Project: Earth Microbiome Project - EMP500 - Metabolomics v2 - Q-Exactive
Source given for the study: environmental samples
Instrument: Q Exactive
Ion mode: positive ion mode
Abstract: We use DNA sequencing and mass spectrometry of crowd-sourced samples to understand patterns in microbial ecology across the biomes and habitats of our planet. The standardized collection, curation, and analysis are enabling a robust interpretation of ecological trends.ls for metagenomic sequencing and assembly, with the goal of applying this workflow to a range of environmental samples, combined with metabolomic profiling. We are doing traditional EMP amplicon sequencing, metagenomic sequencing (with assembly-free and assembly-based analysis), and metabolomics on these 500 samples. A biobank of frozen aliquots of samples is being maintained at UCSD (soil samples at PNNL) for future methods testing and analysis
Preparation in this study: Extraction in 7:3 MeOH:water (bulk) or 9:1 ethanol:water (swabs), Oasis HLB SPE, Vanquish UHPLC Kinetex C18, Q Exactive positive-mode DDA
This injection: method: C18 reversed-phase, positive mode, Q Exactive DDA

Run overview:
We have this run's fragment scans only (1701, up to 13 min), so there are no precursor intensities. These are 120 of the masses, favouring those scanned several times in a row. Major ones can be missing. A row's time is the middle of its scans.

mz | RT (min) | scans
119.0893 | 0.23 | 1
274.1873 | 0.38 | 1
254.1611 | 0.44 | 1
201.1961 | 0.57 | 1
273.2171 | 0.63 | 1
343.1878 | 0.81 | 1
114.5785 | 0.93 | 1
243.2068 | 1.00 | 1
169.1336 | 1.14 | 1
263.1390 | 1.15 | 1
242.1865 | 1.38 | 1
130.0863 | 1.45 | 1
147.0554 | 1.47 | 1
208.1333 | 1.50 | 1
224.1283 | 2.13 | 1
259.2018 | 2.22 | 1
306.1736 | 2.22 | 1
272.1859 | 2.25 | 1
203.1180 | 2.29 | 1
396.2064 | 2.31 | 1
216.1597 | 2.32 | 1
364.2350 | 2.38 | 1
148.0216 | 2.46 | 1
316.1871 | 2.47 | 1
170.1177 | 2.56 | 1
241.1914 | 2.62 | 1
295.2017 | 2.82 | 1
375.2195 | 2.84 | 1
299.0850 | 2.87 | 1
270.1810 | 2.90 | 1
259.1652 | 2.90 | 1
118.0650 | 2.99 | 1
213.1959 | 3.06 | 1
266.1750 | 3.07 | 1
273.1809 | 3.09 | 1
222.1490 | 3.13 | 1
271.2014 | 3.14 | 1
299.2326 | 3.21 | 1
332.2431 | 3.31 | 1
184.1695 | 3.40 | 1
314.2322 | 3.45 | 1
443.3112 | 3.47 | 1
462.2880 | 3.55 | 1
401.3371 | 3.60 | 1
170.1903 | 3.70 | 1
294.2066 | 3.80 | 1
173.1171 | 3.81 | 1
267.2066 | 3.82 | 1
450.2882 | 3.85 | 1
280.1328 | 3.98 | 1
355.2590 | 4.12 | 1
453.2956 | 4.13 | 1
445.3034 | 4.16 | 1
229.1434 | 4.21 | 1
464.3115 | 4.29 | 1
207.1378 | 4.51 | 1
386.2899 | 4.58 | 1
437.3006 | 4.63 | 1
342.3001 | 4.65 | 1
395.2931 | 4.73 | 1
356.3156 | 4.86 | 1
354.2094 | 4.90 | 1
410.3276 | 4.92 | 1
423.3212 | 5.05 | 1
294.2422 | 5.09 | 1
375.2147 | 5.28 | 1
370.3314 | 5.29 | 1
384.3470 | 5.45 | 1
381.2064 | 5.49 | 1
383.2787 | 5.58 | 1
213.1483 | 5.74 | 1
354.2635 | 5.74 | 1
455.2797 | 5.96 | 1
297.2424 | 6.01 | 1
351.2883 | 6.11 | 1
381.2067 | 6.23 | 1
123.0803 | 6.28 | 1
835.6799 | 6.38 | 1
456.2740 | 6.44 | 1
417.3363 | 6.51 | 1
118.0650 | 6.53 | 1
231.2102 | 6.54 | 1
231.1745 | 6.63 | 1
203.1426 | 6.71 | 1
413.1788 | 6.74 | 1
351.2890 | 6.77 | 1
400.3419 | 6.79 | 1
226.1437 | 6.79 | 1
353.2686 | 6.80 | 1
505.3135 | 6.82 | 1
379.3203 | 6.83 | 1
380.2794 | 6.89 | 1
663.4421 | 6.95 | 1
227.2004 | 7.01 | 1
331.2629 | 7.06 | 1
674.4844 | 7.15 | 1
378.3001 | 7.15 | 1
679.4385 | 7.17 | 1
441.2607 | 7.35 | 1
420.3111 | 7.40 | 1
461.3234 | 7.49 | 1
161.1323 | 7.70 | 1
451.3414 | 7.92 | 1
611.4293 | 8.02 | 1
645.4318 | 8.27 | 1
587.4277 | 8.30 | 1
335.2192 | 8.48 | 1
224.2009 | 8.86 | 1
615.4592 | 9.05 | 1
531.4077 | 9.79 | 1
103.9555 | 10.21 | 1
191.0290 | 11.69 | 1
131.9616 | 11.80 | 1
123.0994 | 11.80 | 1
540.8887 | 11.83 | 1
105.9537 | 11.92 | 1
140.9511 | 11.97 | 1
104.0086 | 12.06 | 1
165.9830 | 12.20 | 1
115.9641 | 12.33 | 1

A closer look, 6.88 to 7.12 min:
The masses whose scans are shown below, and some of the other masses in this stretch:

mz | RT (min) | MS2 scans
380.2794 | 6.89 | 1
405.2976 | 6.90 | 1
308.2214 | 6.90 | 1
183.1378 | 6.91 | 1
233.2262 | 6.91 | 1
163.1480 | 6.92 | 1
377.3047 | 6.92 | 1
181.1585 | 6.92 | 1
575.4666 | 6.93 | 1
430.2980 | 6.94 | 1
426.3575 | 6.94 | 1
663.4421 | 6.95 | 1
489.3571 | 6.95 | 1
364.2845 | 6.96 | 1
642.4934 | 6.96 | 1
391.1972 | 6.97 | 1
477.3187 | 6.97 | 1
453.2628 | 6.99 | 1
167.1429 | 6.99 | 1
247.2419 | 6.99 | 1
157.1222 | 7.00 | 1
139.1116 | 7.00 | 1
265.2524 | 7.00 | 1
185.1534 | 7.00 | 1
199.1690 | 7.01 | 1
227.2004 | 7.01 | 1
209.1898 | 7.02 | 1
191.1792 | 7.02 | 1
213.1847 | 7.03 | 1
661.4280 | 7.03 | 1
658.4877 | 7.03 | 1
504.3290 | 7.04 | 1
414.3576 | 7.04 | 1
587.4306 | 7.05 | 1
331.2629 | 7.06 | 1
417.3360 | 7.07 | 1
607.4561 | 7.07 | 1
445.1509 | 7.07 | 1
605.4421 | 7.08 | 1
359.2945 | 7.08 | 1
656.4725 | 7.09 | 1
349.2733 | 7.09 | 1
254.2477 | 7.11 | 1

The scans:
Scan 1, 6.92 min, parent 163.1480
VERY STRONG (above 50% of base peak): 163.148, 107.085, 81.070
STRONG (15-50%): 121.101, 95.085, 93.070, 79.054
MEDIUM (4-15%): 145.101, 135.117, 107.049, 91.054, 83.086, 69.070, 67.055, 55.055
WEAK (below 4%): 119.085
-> Composition C12H19+; not identified further. Confidence 1.00.
Assigned peaks: 163.148 C12H19+ precursor; 135.117 C10H15+ loss of C2H4; 119.085 C9H11+ loss of C3H8; 107.085 C8H11+ loss of C4H8; 95.085 C7H11+ loss of C5H8; 93.070 C7H9+ loss of C5H10; 91.054 C7H7+ loss of C5H12; 83.086 C6H11+ loss of C6H8; 81.070 C6H9+ loss of C6H10; 79.054 C6H7+ loss of C6H12; 69.070 C5H9+ loss of C7H10; 67.055 C5H7+ loss of C7H12; 55.055 C4H7+

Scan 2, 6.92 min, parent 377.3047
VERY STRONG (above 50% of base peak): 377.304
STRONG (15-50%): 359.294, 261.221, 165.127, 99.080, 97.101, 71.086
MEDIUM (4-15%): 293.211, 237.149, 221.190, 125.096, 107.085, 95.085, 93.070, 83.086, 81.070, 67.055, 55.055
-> Composition C24H41O3+; not identified further. Confidence 0.96.
Assigned peaks: 377.304 C24H41O3+ precursor; 359.294 C24H39O2+ loss of H2O; 293.211 C18H29O3+ loss of C6H12; 261.221 C18H29O+; 237.149 C14H21O3+; 221.190 C15H25O+; 165.127 C11H17O+; 125.096 C8H13O+; 107.085 C8H11+; 99.080 C6H11O+; 97.101 C7H13+; 95.085 C7H11+; 93.070 C7H9+; 83.086 C6H11+; 81.070 C6H9+; 71.086 C5H11+; 67.055 C5H7+; 55.055 C4H7+

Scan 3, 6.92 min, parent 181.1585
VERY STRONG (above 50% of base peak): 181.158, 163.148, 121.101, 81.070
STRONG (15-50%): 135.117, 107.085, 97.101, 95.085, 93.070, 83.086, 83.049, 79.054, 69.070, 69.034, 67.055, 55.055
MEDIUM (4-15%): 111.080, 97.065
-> Composition C12H21O+; not identified further. Confidence 1.00.
Assigned peaks: 181.158 C12H21O+ precursor; 163.148 C12H19+ loss of H2O; 135.117 C10H15+ loss of C2H6O; 111.080 C7H11O+ loss of C5H10; 107.085 C8H11+ loss of C4H10O; 97.101 C7H13+ loss of C5H8O; 97.065 C6H9O+ loss of C6H12; 95.085 C7H11+ loss of C5H10O; 93.070 C7H9+ loss of C5H12O; 83.086 C6H11+ loss of C6H10O; 83.049 C5H7O+ loss of C7H14; 81.070 C6H9+; 79.054 C6H7+; 69.070 C5H9+; 69.034 C4H5O+; 67.055 C5H7+; 55.055 C4H7+

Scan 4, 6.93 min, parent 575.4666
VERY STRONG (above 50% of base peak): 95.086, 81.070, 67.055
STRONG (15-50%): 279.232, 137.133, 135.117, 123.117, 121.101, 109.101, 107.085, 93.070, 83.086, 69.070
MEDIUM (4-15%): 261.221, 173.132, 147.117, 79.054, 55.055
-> Ion formula probably C36H63O5+. Confidence 0.86.
Assigned peaks: 279.232 C18H31O2+; 261.221 C18H29O+; 173.132 C13H17+; 147.117 C11H15+; 137.133 C10H17+; 135.117 C10H15+; 123.117 C9H15+; 109.101 C8H13+; 107.085 C8H11+; 95.086 C7H11+; 93.070 C7H9+; 83.086 C6H11+; 81.070 C6H9+; 79.054 C6H7+; 69.070 C5H9+; 67.055 C5H7+; 55.055 C4H7+

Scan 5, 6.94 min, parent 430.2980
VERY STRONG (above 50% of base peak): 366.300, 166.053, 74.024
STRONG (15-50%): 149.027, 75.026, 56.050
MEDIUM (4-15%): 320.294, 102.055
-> C23H44NO4S+; most likely C23H43NO4S as [M+H]+. No structure assigned. Confidence 0.99.
Assigned peaks: 366.300 C22H40NO3+ loss of CH4OS; 320.294 C21H38NO+; 166.053 C5H12NO3S+; 149.027 C5H9O3S+; 102.055 C4H8NO2+; 75.026 C3H7S+; 74.024 C2H4NO2+; 56.050 C3H6N+

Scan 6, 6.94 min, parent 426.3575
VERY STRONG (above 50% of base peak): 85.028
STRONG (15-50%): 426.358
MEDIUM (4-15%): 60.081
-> Composition C25H48NO4+; not identified further. Confidence 1.00. Class: Fatty Acyls.
Assigned peaks: 426.358 C25H48NO4+ precursor; 85.028 C4H5O2+; 60.081 C3H10N+

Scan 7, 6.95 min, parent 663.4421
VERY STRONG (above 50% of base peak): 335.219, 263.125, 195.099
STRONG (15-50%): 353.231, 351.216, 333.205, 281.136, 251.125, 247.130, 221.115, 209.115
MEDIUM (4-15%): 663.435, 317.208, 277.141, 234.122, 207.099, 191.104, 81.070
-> C36H64NaO9+; most likely C36H64O9 as [M+Na]+. No structure assigned. Confidence 0.77.
Assigned peaks: 351.216 C20H31O5+; 335.219 C18H32NaO4+; 317.208 C18H30NaO3+; 281.136 C13H22NaO5+; 277.141 C14H22NaO4+; 263.125 C13H20NaO4+; 251.125 C12H20NaO4+; 247.130 C13H20NaO3+; 221.115 C11H18NaO3+; 209.115 C10H18NaO3+; 207.099 C10H16NaO3+; 195.099 C9H16NaO3+; 191.104 C10H16NaO2+; 81.070 C6H9+

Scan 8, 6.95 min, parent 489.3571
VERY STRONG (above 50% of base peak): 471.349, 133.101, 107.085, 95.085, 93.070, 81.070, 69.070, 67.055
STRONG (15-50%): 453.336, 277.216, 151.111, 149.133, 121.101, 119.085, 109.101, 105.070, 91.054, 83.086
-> Composition C30H49O5+; not identified further. Confidence 1.00.
Assigned peaks: 453.336 C30H45O3+ loss of 2 H2O; 277.216 C18H29O2+; 151.111 C10H15O+; 149.133 C11H17+; 133.101 C10H13+; 119.085 C9H11+; 109.101 C8H13+; 107.085 C8H11+; 105.070 C8H9+; 95.085 C7H11+; 93.070 C7H9+; 91.054 C7H7+; 83.086 C6H11+; 81.070 C6H9+; 69.070 C5H9+; 67.055 C5H7+

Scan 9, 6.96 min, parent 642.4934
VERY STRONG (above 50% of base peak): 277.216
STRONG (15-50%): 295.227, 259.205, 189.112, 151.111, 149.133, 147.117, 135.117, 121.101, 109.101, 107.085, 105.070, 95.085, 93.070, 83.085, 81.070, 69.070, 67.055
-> C36H68NO8+; most likely C36H64O8 as [M+NH4]+. No structure assigned. This ion alone may not settle the call. Confidence 0.76.
Assigned peaks: 295.227 C18H31O3+; 277.216 C18H29O2+; 259.205 C18H27O+; 189.112 C9H17O4+; 151.111 C10H15O+; 149.133 C11H17+; 147.117 C11H15+; 135.117 C10H15+; 109.101 C8H13+; 107.085 C8H11+; 105.070 C8H9+; 95.085 C7H11+; 93.070 C7H9+; 83.085 C6H11+; 81.070 C6H9+; 69.070 C5H9+; 67.055 C5H7+

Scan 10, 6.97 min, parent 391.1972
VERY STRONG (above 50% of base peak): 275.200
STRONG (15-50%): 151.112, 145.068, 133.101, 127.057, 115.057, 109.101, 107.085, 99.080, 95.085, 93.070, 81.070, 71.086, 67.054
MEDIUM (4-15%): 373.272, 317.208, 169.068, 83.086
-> Fragments with one fitting formula: 151.112 C10H15O+, 133.101 C10H13+, 109.101 C8H13+, 107.085 C8H11+, 99.080 C6H11O+, 95.085 C7H11+, 93.070 C7H9+, 83.086 C6H11+, 81.070 C6H9+, 71.086 C5H11+, 67.054 C5H7+. Ranked ion formulas (unconfirmed): C19H35O4S2+, score 0.15. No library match.

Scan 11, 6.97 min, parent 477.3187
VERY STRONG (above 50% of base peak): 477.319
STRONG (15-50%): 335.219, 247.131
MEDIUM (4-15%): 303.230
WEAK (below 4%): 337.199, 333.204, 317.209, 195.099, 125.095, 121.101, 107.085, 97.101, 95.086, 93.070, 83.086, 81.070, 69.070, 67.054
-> Ion formula probably C26H46NaO6+. Confidence 0.79.
Assigned peaks: 477.319 C26H46NaO6+ precursor; 337.199 C17H30NaO5+; 335.219 C18H32NaO4+; 333.204 C18H30NaO4+; 317.209 C18H30NaO3+; 303.230 C18H32NaO2+; 247.131 C13H20NaO3+; 195.099 C9H16NaO3+; 125.095 C8H13O+; 107.085 C8H11+; 97.101 C7H13+; 95.086 C7H11+; 93.070 C7H9+; 83.086 C6H11+; 81.070 C6H9+; 69.070 C5H9+; 67.054 C5H7+

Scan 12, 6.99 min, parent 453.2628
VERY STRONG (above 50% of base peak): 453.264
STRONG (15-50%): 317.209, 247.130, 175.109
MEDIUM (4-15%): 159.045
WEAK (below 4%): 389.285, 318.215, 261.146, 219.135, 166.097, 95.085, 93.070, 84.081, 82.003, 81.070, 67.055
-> Ion formula probably C28H37O5+. This scan alone may not settle the call.

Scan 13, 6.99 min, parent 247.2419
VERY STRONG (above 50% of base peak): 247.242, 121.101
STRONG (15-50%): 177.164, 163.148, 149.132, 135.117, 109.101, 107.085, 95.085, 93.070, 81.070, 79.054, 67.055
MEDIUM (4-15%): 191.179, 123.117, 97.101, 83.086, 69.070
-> Composition C18H31+; not identified further. Confidence 1.00.
Assigned peaks: 247.242 C18H31+ precursor; 191.179 C14H23+ loss of C4H8; 177.164 C13H21+ loss of C5H10; 163.148 C12H19+ loss of C6H12; 149.132 C11H17+ loss of C7H14; 135.117 C10H15+; 123.117 C9H15+; 109.101 C8H13+; 107.085 C8H11+; 97.101 C7H13+; 95.085 C7H11+; 93.070 C7H9+; 83.086 C6H11+; 81.070 C6H9+; 79.054 C6H7+; 69.070 C5H9+; 67.055 C5H7+

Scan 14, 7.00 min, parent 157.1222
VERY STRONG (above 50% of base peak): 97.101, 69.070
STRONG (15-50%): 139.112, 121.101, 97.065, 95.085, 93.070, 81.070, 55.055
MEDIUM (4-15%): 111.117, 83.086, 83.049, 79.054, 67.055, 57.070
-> [M+H]+ of C9H16O2; a weak lead is Delta-nonalactone, CCCCC1CCCC(=O)O1 or something close to it. Confidence 0.50.
Structure candidates for C9H16O2 [M+H]+, most likely first: Delta-nonalactone, CCCCC1CCCC(=O)O1 14%; -Nonanolactone, CCCCCC1CCC(=O)O1 14%; 3-Methyl-4-octanolide, CCCCC1OC(=O)CC1C 5%; 4-Hydroxynonenal, CCCCCC(O)C=CC=O 3%; other 64%
Assigned peaks: 139.112 C9H15O+ loss of H2O; 111.117 C8H15+ loss of CH2O2; 97.101 C7H13+ loss of C2H4O2; 97.065 C6H9O+ loss of C3H8O; 95.085 C7H11+ loss of C2H6O2; 93.070 C7H9+; 83.086 C6H11+ loss of C3H6O2; 83.049 C5H7O+ loss of C4H10O; 81.070 C6H9+ loss of C3H8O2; 79.054 C6H7+; 69.070 C5H9+ loss of C4H8O2; 67.055 C5H7+ loss of C4H10O2; 57.070 C4H9+; 55.055 C4H7+

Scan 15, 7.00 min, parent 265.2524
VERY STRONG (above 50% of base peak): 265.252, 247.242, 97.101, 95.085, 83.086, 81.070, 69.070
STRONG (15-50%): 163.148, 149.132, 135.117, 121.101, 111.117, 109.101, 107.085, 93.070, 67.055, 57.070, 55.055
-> Composition C18H33O+; not identified further. Confidence 1.00. Class: Fatty Acyls.
Assigned peaks: 265.252 C18H33O+ precursor; 247.242 C18H31+ loss of H2O; 163.148 C12H19+; 149.132 C11H17+; 135.117 C10H15+; 111.117 C8H15+; 109.101 C8H13+; 107.085 C8H11+; 97.101 C7H13+; 95.085 C7H11+; 93.070 C7H9+; 83.086 C6H11+; 81.070 C6H9+; 69.070 C5H9+; 67.055 C5H7+; 57.070 C4H9+; 55.055 C4H7+

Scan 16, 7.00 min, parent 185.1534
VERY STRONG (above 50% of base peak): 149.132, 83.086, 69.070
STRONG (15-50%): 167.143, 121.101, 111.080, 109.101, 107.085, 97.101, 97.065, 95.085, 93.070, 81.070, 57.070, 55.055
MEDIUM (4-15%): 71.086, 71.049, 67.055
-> Likely delta-Undecalactone, CCCCCCC1CCCC(=O)O1 or a close isomer (C11H20O2, [M+H]+). Confidence 0.80.
Structure candidates, most likely first: delta-Undecalactone, CCCCCCC1CCCC(=O)O1 as [M+H]+ 25%; 11-hydroxyundecanoic acid, O=C(O)CCCCCCCCCCO as [M+H-H2O]+ 6%; CCCCCCC1(C)CCC(=O)O1 as [M+H]+ 4%; other 65%
Assigned peaks: 167.143 C11H19O+ loss of H2O; 149.132 C11H17+ loss of 2 H2O; 111.080 C7H11O+ loss of C4H10O; 109.101 C8H13+ loss of C3H8O2; 107.085 C8H11+; 97.101 C7H13+ loss of C4H8O2; 97.065 C6H9O+ loss of C5H12O; 95.085 C7H11+ loss of C4H10O2; 93.070 C7H9+; 83.086 C6H11+; 81.070 C6H9+; 71.086 C5H11+; 71.049 C4H7O+; 69.070 C5H9+; 67.055 C5H7+; 57.070 C4H9+; 55.055 C4H7+

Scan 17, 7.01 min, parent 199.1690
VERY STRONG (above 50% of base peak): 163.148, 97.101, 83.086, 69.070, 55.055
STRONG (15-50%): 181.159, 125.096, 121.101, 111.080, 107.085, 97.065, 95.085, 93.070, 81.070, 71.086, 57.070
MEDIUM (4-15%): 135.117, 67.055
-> Composition C12H23O2+; not identified further. Confidence 1.00.
Assigned peaks: 181.159 C12H21O+ loss of H2O; 163.148 C12H19+ loss of 2 H2O; 135.117 C10H15+; 125.096 C8H13O+ loss of C4H10O; 111.080 C7H11O+ loss of C5H12O; 107.085 C8H11+; 97.101 C7H13+; 97.065 C6H9O+; 95.085 C7H11+; 93.070 C7H9+; 83.086 C6H11+; 81.070 C6H9+; 71.086 C5H11+; 69.070 C5H9+; 67.055 C5H7+; 57.070 C4H9+; 55.055 C4H7+

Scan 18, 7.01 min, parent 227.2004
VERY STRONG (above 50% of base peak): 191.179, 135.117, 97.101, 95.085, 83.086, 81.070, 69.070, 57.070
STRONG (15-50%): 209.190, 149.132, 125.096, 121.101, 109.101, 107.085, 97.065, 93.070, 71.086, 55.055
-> Composition C14H27O2+; not identified further. Confidence 1.00.
Assigned peaks: 209.190 C14H25O+ loss of H2O; 191.179 C14H23+ loss of 2 H2O; 149.132 C11H17+; 125.096 C8H13O+; 109.101 C8H13+; 107.085 C8H11+; 97.101 C7H13+; 97.065 C6H9O+; 95.085 C7H11+; 93.070 C7H9+; 83.086 C6H11+; 81.070 C6H9+; 71.086 C5H11+; 69.070 C5H9+; 57.070 C4H9+; 55.055 C4H7+

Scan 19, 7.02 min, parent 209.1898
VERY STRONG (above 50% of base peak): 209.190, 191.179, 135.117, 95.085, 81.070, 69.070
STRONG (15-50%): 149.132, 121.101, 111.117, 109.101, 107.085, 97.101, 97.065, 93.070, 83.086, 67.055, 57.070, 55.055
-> Composition C14H25O+; not identified further. Confidence 1.00.
Assigned peaks: 209.190 C14H25O+ precursor; 191.179 C14H23+ loss of H2O; 149.132 C11H17+ loss of C3H8O; 135.117 C10H15+ loss of C4H10O; 111.117 C8H15+ loss of C6H10O; 109.101 C8H13+; 107.085 C8H11+; 97.101 C7H13+; 97.065 C6H9O+; 95.085 C7H11+; 93.070 C7H9+; 83.086 C6H11+; 81.070 C6H9+; 69.070 C5H9+; 67.055 C5H7+; 57.070 C4H9+; 55.055 C4H7+

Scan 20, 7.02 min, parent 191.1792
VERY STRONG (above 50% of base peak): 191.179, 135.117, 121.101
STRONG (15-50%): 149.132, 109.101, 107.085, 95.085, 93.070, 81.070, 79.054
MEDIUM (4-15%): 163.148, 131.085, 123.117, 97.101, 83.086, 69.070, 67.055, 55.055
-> Composition C14H23+; not identified further. Confidence 1.00.
Assigned peaks: 191.179 C14H23+ precursor; 163.148 C12H19+ loss of C2H4; 149.132 C11H17+ loss of C3H6; 135.117 C10H15+ loss of C4H8; 123.117 C9H15+ loss of C5H8; 109.101 C8H13+ loss of C6H10; 107.085 C8H11+ loss of C6H12; 97.101 C7H13+ loss of C7H10; 95.085 C7H11+ loss of C7H12; 93.070 C7H9+ loss of C7H14; 83.086 C6H11+; 81.070 C6H9+; 79.054 C6H7+; 69.070 C5H9+; 67.055 C5H7+; 55.055 C4H7+

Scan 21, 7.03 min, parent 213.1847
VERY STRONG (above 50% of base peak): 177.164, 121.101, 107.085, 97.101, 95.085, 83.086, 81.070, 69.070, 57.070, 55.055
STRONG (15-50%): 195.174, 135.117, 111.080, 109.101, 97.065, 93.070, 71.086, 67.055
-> Composition C13H25O2+; not identified further. Confidence 1.00.
Structure candidates, most likely first: 13-Hydroxytridecanoic acid, O=C(O)CCCCCCCCCCCCO as [M+H-H2O]+ 4%; delta-Tridecalactone, CCCCCCCCC1CCCC(=O)O1 as [M+H]+ 4%; 8-hydroxytridecanoic acid, CCCCCC(O)CCCCCCC(=O)O as [M+H-H2O]+ 3%; other 89%
Assigned peaks: 195.174 C13H23O+ loss of H2O; 177.164 C13H21+ loss of 2 H2O; 135.117 C10H15+; 111.080 C7H11O+; 109.101 C8H13+; 107.085 C8H11+; 97.101 C7H13+; 97.065 C6H9O+; 95.085 C7H11+; 93.070 C7H9+; 83.086 C6H11+; 81.070 C6H9+; 71.086 C5H11+; 69.070 C5H9+; 67.055 C5H7+; 57.070 C4H9+; 55.055 C4H7+

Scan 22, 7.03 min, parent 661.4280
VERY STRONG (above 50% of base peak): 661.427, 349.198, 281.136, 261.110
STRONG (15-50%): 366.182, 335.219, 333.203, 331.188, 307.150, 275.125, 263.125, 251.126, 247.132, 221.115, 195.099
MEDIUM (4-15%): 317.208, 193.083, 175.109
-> No formula scored well. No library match.

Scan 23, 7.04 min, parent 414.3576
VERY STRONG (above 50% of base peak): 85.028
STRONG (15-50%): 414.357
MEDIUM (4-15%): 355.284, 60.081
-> Level 3: CAR 17:0 | C24H47NO4 | [M+H]+.
Assigned peaks: 414.357 C24H48NO4+ precursor; 355.284 C21H39O4+ loss of C3H9N; 85.028 C4H5O2+; 60.081 C3H10N+

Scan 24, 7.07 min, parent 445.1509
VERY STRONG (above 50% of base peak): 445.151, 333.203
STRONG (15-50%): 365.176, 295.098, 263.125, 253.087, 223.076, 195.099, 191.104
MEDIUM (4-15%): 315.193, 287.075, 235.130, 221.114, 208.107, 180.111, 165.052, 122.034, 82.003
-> No formula scored well. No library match.

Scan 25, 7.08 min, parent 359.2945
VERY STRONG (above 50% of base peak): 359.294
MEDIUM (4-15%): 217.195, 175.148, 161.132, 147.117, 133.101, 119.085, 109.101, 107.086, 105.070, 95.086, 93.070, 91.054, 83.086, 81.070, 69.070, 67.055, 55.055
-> Composition C24H39O2+; not identified further. Confidence 1.00.
Assigned peaks: 359.294 C24H39O2+ precursor; 217.195 C16H25+; 175.148 C13H19+; 161.132 C12H17+; 147.117 C11H15+; 133.101 C10H13+; 119.085 C9H11+; 109.101 C8H13+; 107.086 C8H11+; 105.070 C8H9+; 95.086 C7H11+; 93.070 C7H9+; 91.054 C7H7+; 83.086 C6H11+; 81.070 C6H9+; 69.070 C5H9+; 67.055 C5H7+; 55.055 C4H7+

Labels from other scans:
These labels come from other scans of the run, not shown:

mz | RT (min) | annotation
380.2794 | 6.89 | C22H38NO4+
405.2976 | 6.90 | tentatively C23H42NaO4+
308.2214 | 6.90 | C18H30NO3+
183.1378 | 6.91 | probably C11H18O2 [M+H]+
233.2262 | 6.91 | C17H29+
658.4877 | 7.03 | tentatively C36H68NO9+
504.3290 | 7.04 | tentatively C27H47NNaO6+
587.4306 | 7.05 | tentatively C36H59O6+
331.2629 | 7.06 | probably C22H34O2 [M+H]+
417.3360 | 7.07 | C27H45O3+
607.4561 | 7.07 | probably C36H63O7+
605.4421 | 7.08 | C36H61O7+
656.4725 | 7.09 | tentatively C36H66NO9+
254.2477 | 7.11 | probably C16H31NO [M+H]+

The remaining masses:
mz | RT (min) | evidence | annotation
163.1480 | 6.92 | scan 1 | C12H19+
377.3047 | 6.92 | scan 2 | C24H41O3+
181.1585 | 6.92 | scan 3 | C12H21O+
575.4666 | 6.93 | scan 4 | tentatively C36H63O5+
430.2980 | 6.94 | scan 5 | probably C23H43NO4S [M+H]+
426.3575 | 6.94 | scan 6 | C25H48NO4+
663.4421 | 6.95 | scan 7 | probably C36H64O9 [M+Na]+
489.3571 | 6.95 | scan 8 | C30H49O5+
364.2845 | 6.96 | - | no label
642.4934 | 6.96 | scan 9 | probably C36H64O8 [M+NH4]+
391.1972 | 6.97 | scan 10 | no label
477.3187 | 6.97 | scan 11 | tentatively C26H46NaO6+
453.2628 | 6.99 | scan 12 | tentatively C28H37O5+
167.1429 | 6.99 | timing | probably [M+H-H2O]+ of the molecule that gives 185.1534 (likely delta-Undecalactone or an isomer)
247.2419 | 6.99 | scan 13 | C18H31+
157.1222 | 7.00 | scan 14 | tentatively Delta-nonalactone or an isomer, C9H16O2 [M+H]+
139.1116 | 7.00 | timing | probably [M+H-H2O]+ of the molecule that gives 157.1222 (tentatively Delta-nonalactone or an isomer)
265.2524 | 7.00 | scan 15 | C18H33O+
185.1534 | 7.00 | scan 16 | likely delta-Undecalactone or an isomer, C11H20O2 [M+H]+
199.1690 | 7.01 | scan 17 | C12H23O2+
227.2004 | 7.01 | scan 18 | C14H27O2+
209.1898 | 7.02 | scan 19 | C14H25O+
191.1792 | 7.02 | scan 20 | C14H23+
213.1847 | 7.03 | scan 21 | C13H25O2+
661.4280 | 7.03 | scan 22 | no label
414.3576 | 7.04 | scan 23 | CAR 17:0, C24H47NO4 [M+H]+
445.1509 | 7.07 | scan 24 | no label
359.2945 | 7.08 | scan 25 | C24H39O2+
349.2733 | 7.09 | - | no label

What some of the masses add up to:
- At 7.00 min, 2 masses probably come from one molecule, tentatively Delta-nonalactone or an isomer (C9H16O2): 157.1222 [M+H]+ and 139.1116 [M+H-H2O]+.
- At 7.00 min, 2 masses probably come from one molecule, likely delta-Undecalactone or an isomer (C11H20O2): 185.1534 [M+H]+ and 167.1429 [M+H-H2O]+.